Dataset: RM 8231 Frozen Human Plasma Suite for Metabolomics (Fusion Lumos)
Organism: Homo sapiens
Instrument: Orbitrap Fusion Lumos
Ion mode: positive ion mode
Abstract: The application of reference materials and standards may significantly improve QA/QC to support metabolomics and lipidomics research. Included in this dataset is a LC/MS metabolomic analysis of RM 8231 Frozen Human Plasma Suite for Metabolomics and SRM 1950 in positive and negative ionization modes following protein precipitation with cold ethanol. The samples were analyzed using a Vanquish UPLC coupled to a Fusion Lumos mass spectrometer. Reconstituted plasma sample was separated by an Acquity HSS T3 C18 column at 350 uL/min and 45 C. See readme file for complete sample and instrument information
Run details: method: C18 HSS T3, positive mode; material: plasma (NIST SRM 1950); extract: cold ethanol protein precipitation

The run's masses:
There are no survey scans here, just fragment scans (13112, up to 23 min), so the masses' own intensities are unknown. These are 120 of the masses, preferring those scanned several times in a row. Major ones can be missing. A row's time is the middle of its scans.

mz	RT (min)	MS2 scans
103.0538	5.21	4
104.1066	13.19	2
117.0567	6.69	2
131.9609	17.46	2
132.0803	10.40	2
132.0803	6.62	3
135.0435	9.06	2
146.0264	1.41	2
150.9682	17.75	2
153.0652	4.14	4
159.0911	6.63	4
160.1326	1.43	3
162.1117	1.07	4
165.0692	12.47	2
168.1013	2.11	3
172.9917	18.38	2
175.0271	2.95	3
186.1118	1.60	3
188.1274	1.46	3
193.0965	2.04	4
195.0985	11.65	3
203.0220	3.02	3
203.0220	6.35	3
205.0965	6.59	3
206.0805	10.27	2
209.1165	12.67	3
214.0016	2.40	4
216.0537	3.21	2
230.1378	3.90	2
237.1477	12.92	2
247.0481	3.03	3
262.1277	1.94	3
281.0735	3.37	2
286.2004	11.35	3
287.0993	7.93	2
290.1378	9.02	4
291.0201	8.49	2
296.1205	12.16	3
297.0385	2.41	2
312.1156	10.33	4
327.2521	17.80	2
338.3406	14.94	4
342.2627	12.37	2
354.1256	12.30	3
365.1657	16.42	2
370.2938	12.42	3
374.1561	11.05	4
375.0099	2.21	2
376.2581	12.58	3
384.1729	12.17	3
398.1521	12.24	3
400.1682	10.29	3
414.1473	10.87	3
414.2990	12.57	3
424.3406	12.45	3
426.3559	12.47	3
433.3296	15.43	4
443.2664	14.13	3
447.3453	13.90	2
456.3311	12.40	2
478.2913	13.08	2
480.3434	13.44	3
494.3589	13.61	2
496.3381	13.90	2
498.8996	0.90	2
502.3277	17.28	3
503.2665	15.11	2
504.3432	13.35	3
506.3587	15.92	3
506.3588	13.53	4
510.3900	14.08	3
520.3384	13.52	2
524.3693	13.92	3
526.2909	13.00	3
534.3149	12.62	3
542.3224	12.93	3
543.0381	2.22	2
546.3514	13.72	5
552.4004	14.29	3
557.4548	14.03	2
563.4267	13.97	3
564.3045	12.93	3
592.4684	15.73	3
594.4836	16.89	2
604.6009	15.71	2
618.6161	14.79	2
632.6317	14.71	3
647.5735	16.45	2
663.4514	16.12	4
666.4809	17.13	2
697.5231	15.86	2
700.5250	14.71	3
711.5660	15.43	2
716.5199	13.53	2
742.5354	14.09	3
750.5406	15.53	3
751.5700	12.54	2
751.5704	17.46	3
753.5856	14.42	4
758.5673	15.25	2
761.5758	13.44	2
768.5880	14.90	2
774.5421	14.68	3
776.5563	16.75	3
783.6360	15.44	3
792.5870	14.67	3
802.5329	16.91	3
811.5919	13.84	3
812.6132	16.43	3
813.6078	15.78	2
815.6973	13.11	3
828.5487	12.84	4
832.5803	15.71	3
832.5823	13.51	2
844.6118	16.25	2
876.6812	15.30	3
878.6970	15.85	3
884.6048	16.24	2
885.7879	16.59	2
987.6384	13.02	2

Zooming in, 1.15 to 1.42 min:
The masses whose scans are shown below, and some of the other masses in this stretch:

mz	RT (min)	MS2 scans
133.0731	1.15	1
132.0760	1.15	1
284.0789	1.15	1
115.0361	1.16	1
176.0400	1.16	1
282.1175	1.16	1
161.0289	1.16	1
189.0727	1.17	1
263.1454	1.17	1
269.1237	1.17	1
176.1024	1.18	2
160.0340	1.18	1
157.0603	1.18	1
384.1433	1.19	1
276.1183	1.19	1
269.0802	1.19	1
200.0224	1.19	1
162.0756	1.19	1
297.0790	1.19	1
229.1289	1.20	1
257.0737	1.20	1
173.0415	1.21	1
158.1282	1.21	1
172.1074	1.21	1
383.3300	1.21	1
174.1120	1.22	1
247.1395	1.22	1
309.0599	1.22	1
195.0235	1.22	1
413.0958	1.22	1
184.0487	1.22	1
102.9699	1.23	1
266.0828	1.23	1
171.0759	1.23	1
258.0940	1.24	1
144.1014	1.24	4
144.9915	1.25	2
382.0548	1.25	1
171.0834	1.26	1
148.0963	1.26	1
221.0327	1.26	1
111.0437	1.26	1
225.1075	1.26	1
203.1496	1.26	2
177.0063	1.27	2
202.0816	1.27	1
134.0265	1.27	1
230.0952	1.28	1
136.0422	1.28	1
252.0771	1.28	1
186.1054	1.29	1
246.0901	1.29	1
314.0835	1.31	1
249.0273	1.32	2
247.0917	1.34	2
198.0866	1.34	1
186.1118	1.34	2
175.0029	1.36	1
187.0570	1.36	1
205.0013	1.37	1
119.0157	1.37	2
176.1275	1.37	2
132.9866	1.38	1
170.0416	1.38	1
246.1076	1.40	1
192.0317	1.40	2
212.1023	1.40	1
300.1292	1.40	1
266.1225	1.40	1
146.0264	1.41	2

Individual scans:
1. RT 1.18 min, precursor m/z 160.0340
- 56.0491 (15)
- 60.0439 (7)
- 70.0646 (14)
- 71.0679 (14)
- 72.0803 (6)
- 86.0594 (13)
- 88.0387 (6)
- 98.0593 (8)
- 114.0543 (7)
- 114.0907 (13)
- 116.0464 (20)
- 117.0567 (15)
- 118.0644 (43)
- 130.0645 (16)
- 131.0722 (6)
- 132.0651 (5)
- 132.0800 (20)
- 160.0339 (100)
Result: Small ions: 88.0387 C3H6NO2+, 60.0439 C2H6NO+.

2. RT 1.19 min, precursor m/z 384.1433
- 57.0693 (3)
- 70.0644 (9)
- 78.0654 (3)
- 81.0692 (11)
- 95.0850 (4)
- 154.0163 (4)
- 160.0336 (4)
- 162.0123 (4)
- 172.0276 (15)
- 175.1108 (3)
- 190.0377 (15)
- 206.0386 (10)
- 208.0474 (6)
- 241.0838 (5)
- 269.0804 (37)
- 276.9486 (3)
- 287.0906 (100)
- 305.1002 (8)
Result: Small ions: 81.0692 C6H9+, 70.0644 C4H8N+.

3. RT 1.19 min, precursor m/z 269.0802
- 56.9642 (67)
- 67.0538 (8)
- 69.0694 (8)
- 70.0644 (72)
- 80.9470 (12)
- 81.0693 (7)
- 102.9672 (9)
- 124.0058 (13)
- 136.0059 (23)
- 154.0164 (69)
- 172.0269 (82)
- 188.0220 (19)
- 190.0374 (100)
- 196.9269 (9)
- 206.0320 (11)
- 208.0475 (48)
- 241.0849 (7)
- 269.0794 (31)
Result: Probably not a sample metabolite as such: calcium adduct ion, CaC10H17N2O4+.

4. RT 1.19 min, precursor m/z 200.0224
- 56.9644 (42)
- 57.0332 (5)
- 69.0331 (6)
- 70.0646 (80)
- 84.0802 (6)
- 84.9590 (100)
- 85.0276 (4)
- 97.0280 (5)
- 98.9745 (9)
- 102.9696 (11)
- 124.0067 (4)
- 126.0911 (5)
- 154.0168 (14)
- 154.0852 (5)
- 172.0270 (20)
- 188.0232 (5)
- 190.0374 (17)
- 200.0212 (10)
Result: Probably not a sample metabolite as such: calcium adduct ion, CaC6H10NO4+.

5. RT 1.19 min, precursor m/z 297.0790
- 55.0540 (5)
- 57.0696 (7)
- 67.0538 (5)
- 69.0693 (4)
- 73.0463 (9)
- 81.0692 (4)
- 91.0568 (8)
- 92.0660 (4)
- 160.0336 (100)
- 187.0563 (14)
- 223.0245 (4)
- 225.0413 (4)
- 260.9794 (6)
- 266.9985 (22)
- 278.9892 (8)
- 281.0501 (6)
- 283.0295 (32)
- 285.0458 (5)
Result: Small ions: 57.0696 C4H9+, 55.0540 C4H7+.

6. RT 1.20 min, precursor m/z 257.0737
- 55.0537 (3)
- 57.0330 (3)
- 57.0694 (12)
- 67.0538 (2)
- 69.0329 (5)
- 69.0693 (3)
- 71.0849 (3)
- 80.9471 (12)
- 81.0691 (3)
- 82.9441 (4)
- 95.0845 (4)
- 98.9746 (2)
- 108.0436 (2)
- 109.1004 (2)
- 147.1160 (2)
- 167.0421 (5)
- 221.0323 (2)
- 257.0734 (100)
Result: Ion formula probably C8H14N2NaO6+. May be an in-source fragment.
Assigned peaks:
- 257.0734 precursor
- 167.0421 C5H8N2NaO3+ loss of C3H6O3
- 108.0436 C6H6NO+
- 95.0845 C7H11+ loss of CH3N2NaO6
- 81.0691 C6H9+ loss of C2H5N2NaO6
- 71.0849 C5H11+ loss of C3H3N2NaO6
- 69.0693 C5H9+ loss of C3H5N2NaO6
- 69.0329 C4H5O+ loss of C4H9N2NaO5
- 67.0538 C5H7+ loss of C3H7N2NaO6
- 57.0694 C4H9+
- 57.0330 C3H5O+
- 55.0537 C4H7+

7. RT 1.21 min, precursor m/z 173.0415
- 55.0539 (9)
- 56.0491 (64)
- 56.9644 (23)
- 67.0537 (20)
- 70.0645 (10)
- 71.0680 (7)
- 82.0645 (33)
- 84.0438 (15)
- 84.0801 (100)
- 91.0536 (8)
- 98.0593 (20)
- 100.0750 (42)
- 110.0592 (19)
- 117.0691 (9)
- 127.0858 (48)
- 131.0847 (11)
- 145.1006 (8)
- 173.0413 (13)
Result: Not annotated.

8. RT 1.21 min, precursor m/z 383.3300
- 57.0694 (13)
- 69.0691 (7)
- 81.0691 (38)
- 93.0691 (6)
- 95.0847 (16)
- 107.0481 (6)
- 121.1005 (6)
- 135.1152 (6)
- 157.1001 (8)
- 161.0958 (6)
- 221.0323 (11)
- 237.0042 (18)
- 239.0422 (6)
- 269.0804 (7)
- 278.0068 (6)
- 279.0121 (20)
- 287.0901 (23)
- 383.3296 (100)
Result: Small ions: 157.1001 C12H13+, 121.1005 C9H13+, 107.0481 C7H7O+, 95.0847 C7H11+, 93.0691 C7H9+, 81.0691 C6H9+, 69.0691 C5H9+, 57.0694 C4H9+.

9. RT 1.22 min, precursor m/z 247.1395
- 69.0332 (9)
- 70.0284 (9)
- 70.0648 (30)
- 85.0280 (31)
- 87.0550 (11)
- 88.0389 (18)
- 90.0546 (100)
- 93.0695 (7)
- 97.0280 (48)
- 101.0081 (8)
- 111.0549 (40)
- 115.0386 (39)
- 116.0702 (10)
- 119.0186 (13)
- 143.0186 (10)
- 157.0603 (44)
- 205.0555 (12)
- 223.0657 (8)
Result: Ion formula probably C9H19N4O4+. Another ion of the same compound would help confirm this.
Assigned peaks:
- 157.0603 C6H9N2O3+ loss of C3H10N2O
- 116.0702 C5H10NO2+ loss of C4H9N3O2
- 115.0386 C5H7O3+ loss of C4H12N4O
- 111.0549 C5H7N2O+ loss of C4H12N2O3
- 97.0280 C5H5O2+ loss of C4H14N4O2
- 93.0695 C7H9+ loss of C2H10N4O4
- 90.0546 C3H8NO2+ loss of C6H11N3O2
- 88.0389 C3H6NO2+ loss of C6H13N3O2
- 87.0550 C3H7N2O+ loss of C6H12N2O3
- 85.0280 C4H5O2+ loss of C5H14N4O2
- 70.0648 C4H8N+ loss of C5H11N3O4
- 70.0284 C3H4NO+ loss of C6H15N3O3
- 69.0332 C4H5O+ loss of C5H14N4O3

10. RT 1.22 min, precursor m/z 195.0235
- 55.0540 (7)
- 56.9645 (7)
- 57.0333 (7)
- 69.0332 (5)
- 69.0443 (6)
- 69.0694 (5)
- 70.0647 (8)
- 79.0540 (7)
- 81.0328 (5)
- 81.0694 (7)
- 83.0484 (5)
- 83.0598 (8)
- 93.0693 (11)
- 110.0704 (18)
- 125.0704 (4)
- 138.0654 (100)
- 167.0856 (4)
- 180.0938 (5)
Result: Small ions: 81.0328 C5H5O+, 79.0540 C6H7+, 69.0443 C3H5N2+, 69.0332 C4H5O+.

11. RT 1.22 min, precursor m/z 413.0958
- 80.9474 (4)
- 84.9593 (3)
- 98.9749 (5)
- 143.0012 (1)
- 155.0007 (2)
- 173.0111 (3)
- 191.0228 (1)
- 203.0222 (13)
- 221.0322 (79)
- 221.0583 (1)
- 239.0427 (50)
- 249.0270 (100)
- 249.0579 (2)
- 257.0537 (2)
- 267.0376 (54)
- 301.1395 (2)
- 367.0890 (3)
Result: Mass differences fit C6H10O4 to 267.0376. Ranked ion formulas (unconfirmed): C12H21N4O10S+ 0.27; C13H27KO10P+ 0.11.

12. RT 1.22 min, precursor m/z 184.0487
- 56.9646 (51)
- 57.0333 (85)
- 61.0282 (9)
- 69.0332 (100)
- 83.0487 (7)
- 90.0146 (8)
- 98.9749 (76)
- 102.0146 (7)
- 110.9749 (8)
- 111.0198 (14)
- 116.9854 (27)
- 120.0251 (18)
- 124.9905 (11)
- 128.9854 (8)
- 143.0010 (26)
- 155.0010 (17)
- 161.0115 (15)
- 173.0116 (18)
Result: Small ions: 61.0282 C2H5O2+.

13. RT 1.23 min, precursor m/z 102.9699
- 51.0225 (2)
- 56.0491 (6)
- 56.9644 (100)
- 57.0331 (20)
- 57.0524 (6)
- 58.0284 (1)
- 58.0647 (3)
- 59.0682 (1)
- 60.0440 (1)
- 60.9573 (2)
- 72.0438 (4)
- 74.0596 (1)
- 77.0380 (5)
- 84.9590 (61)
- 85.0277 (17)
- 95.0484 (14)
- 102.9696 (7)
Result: Probably not a sample metabolite as such: calcium adduct ion, CaCH3O3+.

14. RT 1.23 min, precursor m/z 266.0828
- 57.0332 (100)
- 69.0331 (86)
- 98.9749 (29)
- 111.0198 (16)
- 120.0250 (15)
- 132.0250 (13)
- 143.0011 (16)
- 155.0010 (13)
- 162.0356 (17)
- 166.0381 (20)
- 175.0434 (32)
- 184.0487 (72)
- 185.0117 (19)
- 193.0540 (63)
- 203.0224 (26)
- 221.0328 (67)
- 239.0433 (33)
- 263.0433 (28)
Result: Mass differences fit C6H10O4 to 120.0250. Small ions: 69.0331 C4H5O+, 57.0332 C3H5O+.

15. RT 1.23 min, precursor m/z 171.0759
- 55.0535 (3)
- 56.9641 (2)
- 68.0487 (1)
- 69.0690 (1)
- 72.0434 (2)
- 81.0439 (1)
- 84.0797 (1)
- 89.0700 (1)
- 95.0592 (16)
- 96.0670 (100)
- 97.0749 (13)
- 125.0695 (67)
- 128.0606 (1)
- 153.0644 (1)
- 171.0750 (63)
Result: [M+H]+ of C7H10N2O3; best candidate, uncertain: 1-methyl-5-imidazolelactic acid, Cn1cncc1CC(O)C(=O)O. Likely class: Azoles.
Possible structures for C7H10N2O3 [M+H]+ (probability):
- 1-methyl-5-imidazolelactic acid, Cn1cncc1CC(O)C(=O)O (0.64)
- 2-hydroxy-3-(1-methylimidazol-4-yl)propanoic acid, Cn1cnc(CC(O)C(=O)O)c1 (0.07)
- something else (0.29)
Assigned peaks:
- 171.0750 precursor
- 125.0695 C6H9N2O+ loss of CH2O2
- 97.0749 C5H9N2+ loss of C2H2O3
- 95.0592 C5H7N2+ loss of C2H4O3

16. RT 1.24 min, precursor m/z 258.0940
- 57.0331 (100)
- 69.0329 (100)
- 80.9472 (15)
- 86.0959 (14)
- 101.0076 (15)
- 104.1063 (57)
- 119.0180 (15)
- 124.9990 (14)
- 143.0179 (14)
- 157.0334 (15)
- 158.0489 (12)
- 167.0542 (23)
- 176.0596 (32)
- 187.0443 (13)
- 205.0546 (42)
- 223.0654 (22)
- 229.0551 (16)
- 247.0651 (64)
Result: Small ions: 104.1063 C5H14NO+, 86.0959 C5H12N+, 69.0329 C4H5O+, 57.0331 C3H5O+. Commonly read as 104.1063 (choline), though other structures fit.

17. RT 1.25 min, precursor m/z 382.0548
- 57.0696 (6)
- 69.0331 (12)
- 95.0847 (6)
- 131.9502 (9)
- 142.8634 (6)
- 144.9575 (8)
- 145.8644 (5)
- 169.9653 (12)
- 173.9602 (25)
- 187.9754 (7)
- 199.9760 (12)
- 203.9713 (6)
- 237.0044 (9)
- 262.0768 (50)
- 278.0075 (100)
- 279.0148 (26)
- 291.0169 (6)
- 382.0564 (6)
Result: Small ions: 95.0847 C7H11+, 69.0331 C4H5O+, 57.0696 C4H9+. Ranked ion formulas (unconfirmed): C11H18N3O8P2+ 0.25.

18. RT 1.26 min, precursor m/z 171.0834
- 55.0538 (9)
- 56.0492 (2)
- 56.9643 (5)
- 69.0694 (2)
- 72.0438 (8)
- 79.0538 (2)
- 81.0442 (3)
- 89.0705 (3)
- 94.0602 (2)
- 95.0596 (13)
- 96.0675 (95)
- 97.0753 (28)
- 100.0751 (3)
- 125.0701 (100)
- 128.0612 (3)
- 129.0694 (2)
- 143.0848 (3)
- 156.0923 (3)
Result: Small ions: 97.0753 C5H9N2+, 95.0596 C5H7N2+, 72.0438 C3H6NO+, 55.0538 C4H7+.

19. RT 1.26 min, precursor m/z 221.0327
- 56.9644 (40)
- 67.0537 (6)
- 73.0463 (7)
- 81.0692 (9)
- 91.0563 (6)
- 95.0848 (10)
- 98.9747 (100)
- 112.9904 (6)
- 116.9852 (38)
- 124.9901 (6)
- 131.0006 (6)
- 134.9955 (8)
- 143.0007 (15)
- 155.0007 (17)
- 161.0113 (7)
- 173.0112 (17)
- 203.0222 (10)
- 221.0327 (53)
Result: Probably not a sample metabolite as such: calcium adduct ion, CaC6H13O6+.

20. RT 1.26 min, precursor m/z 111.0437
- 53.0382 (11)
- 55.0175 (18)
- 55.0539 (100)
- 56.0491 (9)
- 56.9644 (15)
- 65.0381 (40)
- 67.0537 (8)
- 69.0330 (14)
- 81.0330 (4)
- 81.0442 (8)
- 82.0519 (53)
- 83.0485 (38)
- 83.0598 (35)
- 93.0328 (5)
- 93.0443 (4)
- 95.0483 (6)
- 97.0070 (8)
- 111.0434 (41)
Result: C6H7O2+; most likely C6H6O2 as [M+H]+. No structure assigned.
Possible structures for C6H6O2 [M+H]+ (probability):
- Hydroquinone, Oc1ccc(O)cc1 (0.05)
- Resorcinol, Oc1cccc(O)c1 (0.04)
- Catechol, Oc1ccccc1O (0.04)
- something else (0.87)
Assigned peaks:
- 111.0434 precursor
- 93.0328 C6H5O+ loss of H2O
- 83.0485 C5H7O+ loss of CO
- 69.0330 C4H5O+ loss of C2H2O
- 67.0537 C5H7+ loss of CO2
- 65.0381 C5H5+ loss of CH2O2
- 55.0539 C4H7+ loss of C2O2
- 55.0175 C3H3O+ loss of C3H4O
- 53.0382 C4H5+ loss of C2H2O2

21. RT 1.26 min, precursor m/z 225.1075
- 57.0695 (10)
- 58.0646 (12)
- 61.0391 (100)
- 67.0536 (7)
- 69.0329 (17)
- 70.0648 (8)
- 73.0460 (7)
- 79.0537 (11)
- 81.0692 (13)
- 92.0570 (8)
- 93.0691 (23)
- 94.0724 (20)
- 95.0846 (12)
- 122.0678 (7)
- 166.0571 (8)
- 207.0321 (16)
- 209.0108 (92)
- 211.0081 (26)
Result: Small ions: 95.0846 C7H11+, 81.0692 C6H9+, 69.0329 C4H5O+, 67.0536 C5H7+, 58.0646 C3H8N+, 57.0695 C4H9+.

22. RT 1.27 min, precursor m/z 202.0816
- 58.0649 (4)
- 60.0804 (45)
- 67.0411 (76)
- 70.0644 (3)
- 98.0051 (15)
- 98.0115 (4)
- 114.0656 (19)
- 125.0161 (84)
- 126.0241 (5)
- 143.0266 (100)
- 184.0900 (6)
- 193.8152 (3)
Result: Small ions: 114.0656 C4H8N3O+, 60.0804 C3H10N+.

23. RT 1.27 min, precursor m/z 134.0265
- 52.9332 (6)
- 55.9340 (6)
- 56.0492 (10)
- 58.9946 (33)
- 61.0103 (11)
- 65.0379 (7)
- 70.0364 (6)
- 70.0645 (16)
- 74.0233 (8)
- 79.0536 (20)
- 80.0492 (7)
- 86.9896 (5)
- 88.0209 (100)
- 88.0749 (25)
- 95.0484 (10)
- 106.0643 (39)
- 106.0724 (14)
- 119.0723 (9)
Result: [M+H]+ of C4H7NO2S, probably Thiazolidine-4-carboxylic acid, O=C(O)C1CSCN1. Likely class: Carboxylic acids and derivatives.
Possible structures for C4H7NO2S [M+H]+ (probability):
- Thiazolidine-4-carboxylic acid, O=C(O)C1CSCN1 (0.72)
- 3,4-dihydro-2H-1,3-thiazole-1-carboxylic acid, O=C(O)S1=CCNC1 (0.09)
- 1,2-thiazolidine-4-carboxylic acid, O=C(O)C1CNSC1 (0.03)
- something else (0.16)
Assigned peaks:
- 88.0209 C3H6NS+ loss of CH2O2
- 86.9896 C3H3OS+ loss of CH5NO
- 74.0233 C2H4NO2+ loss of C2H4S
- 70.0645 C4H8N+ loss of O2S
- 61.0103 C2H5S+ loss of C2H3NO2
- 58.9946 C2H3S+ loss of C2H5NO2
- 56.0492 C3H6N+ loss of CH2O2S

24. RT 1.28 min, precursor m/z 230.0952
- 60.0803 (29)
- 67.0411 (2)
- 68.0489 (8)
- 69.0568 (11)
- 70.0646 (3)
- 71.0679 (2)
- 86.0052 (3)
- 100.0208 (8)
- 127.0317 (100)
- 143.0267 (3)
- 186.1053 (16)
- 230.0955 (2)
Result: [M+H]+ of Ergothioneine (C9H15N3O2S); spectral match. C[N+](C)(C)C(Cc1c[nH]c(=S)[nH]1)C(=O)[O-]. Class: Carboxylic acids and derivatives.
Assigned peaks:
- 230.0955 precursor
- 186.1053 C8H16N3S+ loss of CO2
- 143.0267 C5H7N2OS+ loss of C4H9NO
- 127.0317 C5H7N2S+ loss of C4H9NO2
- 100.0208 C4H6NS+ loss of C5H10N2O2
- 86.0052 C3H4NS+ loss of C6H12N2O2
- 68.0489 C4H6N+ loss of C5H10N2O2S
- 60.0803 C3H10N+ protonated trimethylamine

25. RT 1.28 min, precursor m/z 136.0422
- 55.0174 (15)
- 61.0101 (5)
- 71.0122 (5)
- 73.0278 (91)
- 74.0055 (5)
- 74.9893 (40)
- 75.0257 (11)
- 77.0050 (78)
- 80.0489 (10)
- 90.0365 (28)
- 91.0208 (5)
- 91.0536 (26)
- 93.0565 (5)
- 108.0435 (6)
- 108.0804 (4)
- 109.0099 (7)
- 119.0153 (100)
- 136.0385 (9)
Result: [M+H]+ of C4H9NO2S; best candidate, uncertain: Methylcysteine, CSCC(N)C(=O)O. Likely class: Carboxylic acids and derivatives.
Possible structures for C4H9NO2S [M+H]+ (probability):
- Methylcysteine, CSCC(N)C(=O)O (0.59)
- something else (0.41)
Assigned peaks:
- 119.0153 C4H7O2S+ loss of NH3
- 91.0208 C3H7OS+ loss of CH3NO
- 90.0365 C3H8NS+ loss of CH2O2
- 77.0050 C2H5OS+ loss of C2H5NO
- 75.0257 C3H7S+ loss of CH3NO2
- 74.9893 C2H3OS+ loss of C2H7NO
- 74.0055 C2H4NS+ loss of C2H6O2
- 73.0278 C3H5O2+ loss of CH5NS
- 71.0122 C3H3O2+
- 61.0101 C2H5S+ loss of C2H5NO2
- 55.0174 C3H3O+

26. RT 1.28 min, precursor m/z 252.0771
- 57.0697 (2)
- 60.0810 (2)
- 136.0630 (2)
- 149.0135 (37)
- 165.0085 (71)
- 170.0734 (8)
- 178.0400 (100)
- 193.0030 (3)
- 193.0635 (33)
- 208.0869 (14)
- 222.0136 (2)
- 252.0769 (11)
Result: Elutes with scan 24, and together they fit one molecule, C9H15N3O2S, as [M+H]+ there and [M+Na]+ here. [M+Na]+ of C9H15N3O2S; best candidate, uncertain: Ergothioneine, C[N+](C)(C)C(Cc1cnc([S-])[nH]1)C(=O)O. Likely class: Carboxylic acids and derivatives.
Possible structures for C9H15N3O2S [M+Na]+ (probability):
- Ergothioneine, C[N+](C)(C)C(Cc1cnc([S-])[nH]1)C(=O)O (0.51)
- something else (0.49)
Assigned peaks:
- 252.0769 precursor
- 208.0869 C8H15N3NaS+ loss of CO2
- 178.0400 C6H9N3NaS+ loss of C3H6O2
- 170.0734 C7H12N3S+ loss of C2H3NaO2
- 165.0085 C5H6N2NaOS+ loss of C4H9NO
- 149.0135 C5H6N2NaS+ loss of C4H9NO2

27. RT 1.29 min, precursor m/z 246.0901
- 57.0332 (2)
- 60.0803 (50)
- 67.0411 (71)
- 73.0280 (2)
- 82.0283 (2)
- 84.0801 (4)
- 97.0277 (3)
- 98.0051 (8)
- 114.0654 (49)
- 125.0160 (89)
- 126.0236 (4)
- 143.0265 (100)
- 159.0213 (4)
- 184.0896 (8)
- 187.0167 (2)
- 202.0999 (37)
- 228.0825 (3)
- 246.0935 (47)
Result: C9H16N3O3S+; most likely C9H16N3O3S as [M]+. No structure assigned.
Possible structures (probability):
- C[N+](C)(C)C(C(=O)[O-])C(O)c1c[nH]c(=S)[nH]1 as [M]+ (0.18)
- C[N+](C)(C)C(Cc1cnc(SO)[nH]1)C(=O)O as [M]+ (0.06)
- something else (0.76)
Assigned peaks:
- 202.0999 C8H16N3OS+ loss of CO2
- 184.0896 C8H14N3S+ loss of CH2O3
- 159.0213 C5H7N2O2S+ loss of C4H9NO
- 143.0265 C5H7N2OS+ loss of C4H9NO2
- 125.0160 C5H5N2S+ loss of C4H11NO3
- 114.0654 C4H8N3O+ loss of C5H8O2S
- 98.0051 C4H4NS+ loss of C5H12N2O3
- 84.0801 C5H10N+ loss of C4H6N2O3S
- 60.0803 C3H10N+ loss of C6H6N2O3S

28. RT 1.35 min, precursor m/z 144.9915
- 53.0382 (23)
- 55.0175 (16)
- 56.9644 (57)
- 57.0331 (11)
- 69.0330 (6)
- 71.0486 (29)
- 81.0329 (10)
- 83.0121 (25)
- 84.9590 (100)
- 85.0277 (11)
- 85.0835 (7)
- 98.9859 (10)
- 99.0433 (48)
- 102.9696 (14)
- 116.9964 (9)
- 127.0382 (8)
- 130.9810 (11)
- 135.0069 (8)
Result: Small ions: 83.0121 C4H3O2+.

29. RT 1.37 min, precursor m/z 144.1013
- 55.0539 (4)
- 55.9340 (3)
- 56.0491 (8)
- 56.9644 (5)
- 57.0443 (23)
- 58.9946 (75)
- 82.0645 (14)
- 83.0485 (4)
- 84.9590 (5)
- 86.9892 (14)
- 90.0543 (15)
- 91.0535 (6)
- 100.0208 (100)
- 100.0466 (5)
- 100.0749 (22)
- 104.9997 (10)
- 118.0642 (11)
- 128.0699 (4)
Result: Ion formula C7H14NO2+; adduct and structure open. A better scan would help confirm this. Some main peaks are unassigned, so the spectrum may be mixed.

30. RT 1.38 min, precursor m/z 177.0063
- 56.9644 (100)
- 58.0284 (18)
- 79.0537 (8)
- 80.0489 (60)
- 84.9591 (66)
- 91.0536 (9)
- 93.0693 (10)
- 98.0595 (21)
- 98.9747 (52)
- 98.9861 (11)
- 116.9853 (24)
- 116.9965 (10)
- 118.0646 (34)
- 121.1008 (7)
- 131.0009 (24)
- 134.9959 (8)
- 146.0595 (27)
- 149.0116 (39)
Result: Probably not a sample metabolite as such: calcium adduct ion, CaC4H9O5+.

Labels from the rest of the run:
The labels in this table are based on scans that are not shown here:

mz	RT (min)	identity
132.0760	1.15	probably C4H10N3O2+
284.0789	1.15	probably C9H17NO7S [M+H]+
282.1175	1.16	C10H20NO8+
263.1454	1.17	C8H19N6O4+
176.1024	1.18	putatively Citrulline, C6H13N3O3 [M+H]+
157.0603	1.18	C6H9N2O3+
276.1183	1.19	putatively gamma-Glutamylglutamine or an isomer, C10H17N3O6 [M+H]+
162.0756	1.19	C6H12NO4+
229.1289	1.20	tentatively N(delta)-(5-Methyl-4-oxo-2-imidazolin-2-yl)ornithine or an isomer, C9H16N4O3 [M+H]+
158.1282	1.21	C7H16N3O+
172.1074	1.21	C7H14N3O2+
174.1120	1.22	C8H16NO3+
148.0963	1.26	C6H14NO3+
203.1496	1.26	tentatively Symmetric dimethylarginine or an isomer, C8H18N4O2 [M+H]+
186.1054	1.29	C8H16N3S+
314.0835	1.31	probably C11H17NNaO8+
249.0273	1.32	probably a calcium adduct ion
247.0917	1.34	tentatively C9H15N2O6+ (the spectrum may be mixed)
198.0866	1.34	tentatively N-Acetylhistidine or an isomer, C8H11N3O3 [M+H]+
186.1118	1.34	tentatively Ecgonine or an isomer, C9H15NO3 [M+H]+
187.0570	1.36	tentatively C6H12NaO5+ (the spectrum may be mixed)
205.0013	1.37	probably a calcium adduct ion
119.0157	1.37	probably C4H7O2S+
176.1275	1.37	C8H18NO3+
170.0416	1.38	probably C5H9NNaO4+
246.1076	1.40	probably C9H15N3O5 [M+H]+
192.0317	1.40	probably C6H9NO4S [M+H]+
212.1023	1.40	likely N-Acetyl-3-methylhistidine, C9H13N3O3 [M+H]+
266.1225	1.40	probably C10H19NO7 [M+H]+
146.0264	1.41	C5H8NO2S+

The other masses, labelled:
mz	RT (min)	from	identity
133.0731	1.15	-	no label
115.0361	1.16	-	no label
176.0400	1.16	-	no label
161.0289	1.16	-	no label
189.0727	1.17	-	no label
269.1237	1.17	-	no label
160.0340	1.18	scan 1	no label
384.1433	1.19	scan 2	no label
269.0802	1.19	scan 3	probably a calcium adduct ion
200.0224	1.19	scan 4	probably a calcium adduct ion
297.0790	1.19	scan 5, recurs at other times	no label (perhaps background, or a peak's tail)
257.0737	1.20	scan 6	tentatively C8H14N2NaO6+
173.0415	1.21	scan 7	no label
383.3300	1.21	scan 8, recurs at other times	no label (perhaps background, or a peak's tail)
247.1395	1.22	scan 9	tentatively C9H19N4O4+
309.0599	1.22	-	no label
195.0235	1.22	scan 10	no label
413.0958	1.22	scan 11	no label
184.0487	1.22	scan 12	no label
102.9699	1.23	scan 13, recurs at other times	probably a calcium adduct ion (perhaps background, or a peak's tail)
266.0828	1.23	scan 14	no label
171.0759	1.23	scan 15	tentatively 1-methyl-5-imidazolelactic acid, C7H10N2O3 [M+H]+
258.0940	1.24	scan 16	no label
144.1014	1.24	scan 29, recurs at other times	probably C7H14NO2+ (the spectrum may be mixed) (perhaps background, or a peak's tail)
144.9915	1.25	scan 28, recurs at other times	no label (perhaps background, or a peak's tail)
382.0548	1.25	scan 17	no label
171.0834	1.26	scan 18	no label
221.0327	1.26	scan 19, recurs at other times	probably a calcium adduct ion (perhaps background, or a peak's tail)
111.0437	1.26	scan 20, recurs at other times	probably C6H6O2 [M+H]+ (perhaps background, or a peak's tail)
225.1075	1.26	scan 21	no label
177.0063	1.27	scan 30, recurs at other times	probably a calcium adduct ion (perhaps background, or a peak's tail)
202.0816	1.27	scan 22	no label
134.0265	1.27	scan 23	likely Thiazolidine-4-carboxylic acid, C4H7NO2S [M+H]+
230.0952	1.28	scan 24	putatively Ergothioneine, C9H15N3O2S [M+H]+
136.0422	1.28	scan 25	tentatively Methylcysteine, C4H9NO2S [M+H]+
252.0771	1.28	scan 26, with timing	probably [M+Na]+ of the molecule that gives 230.0952 (putatively Ergothioneine)
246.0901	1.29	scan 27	probably C9H16N3O3S [M]+
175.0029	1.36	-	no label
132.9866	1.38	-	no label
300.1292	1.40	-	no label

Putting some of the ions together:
- At 1.28 min, 2 masses probably come from one molecule, putatively Ergothioneine (C9H15N3O2S): 230.0952 [M+H]+ and 252.0771 [M+Na]+.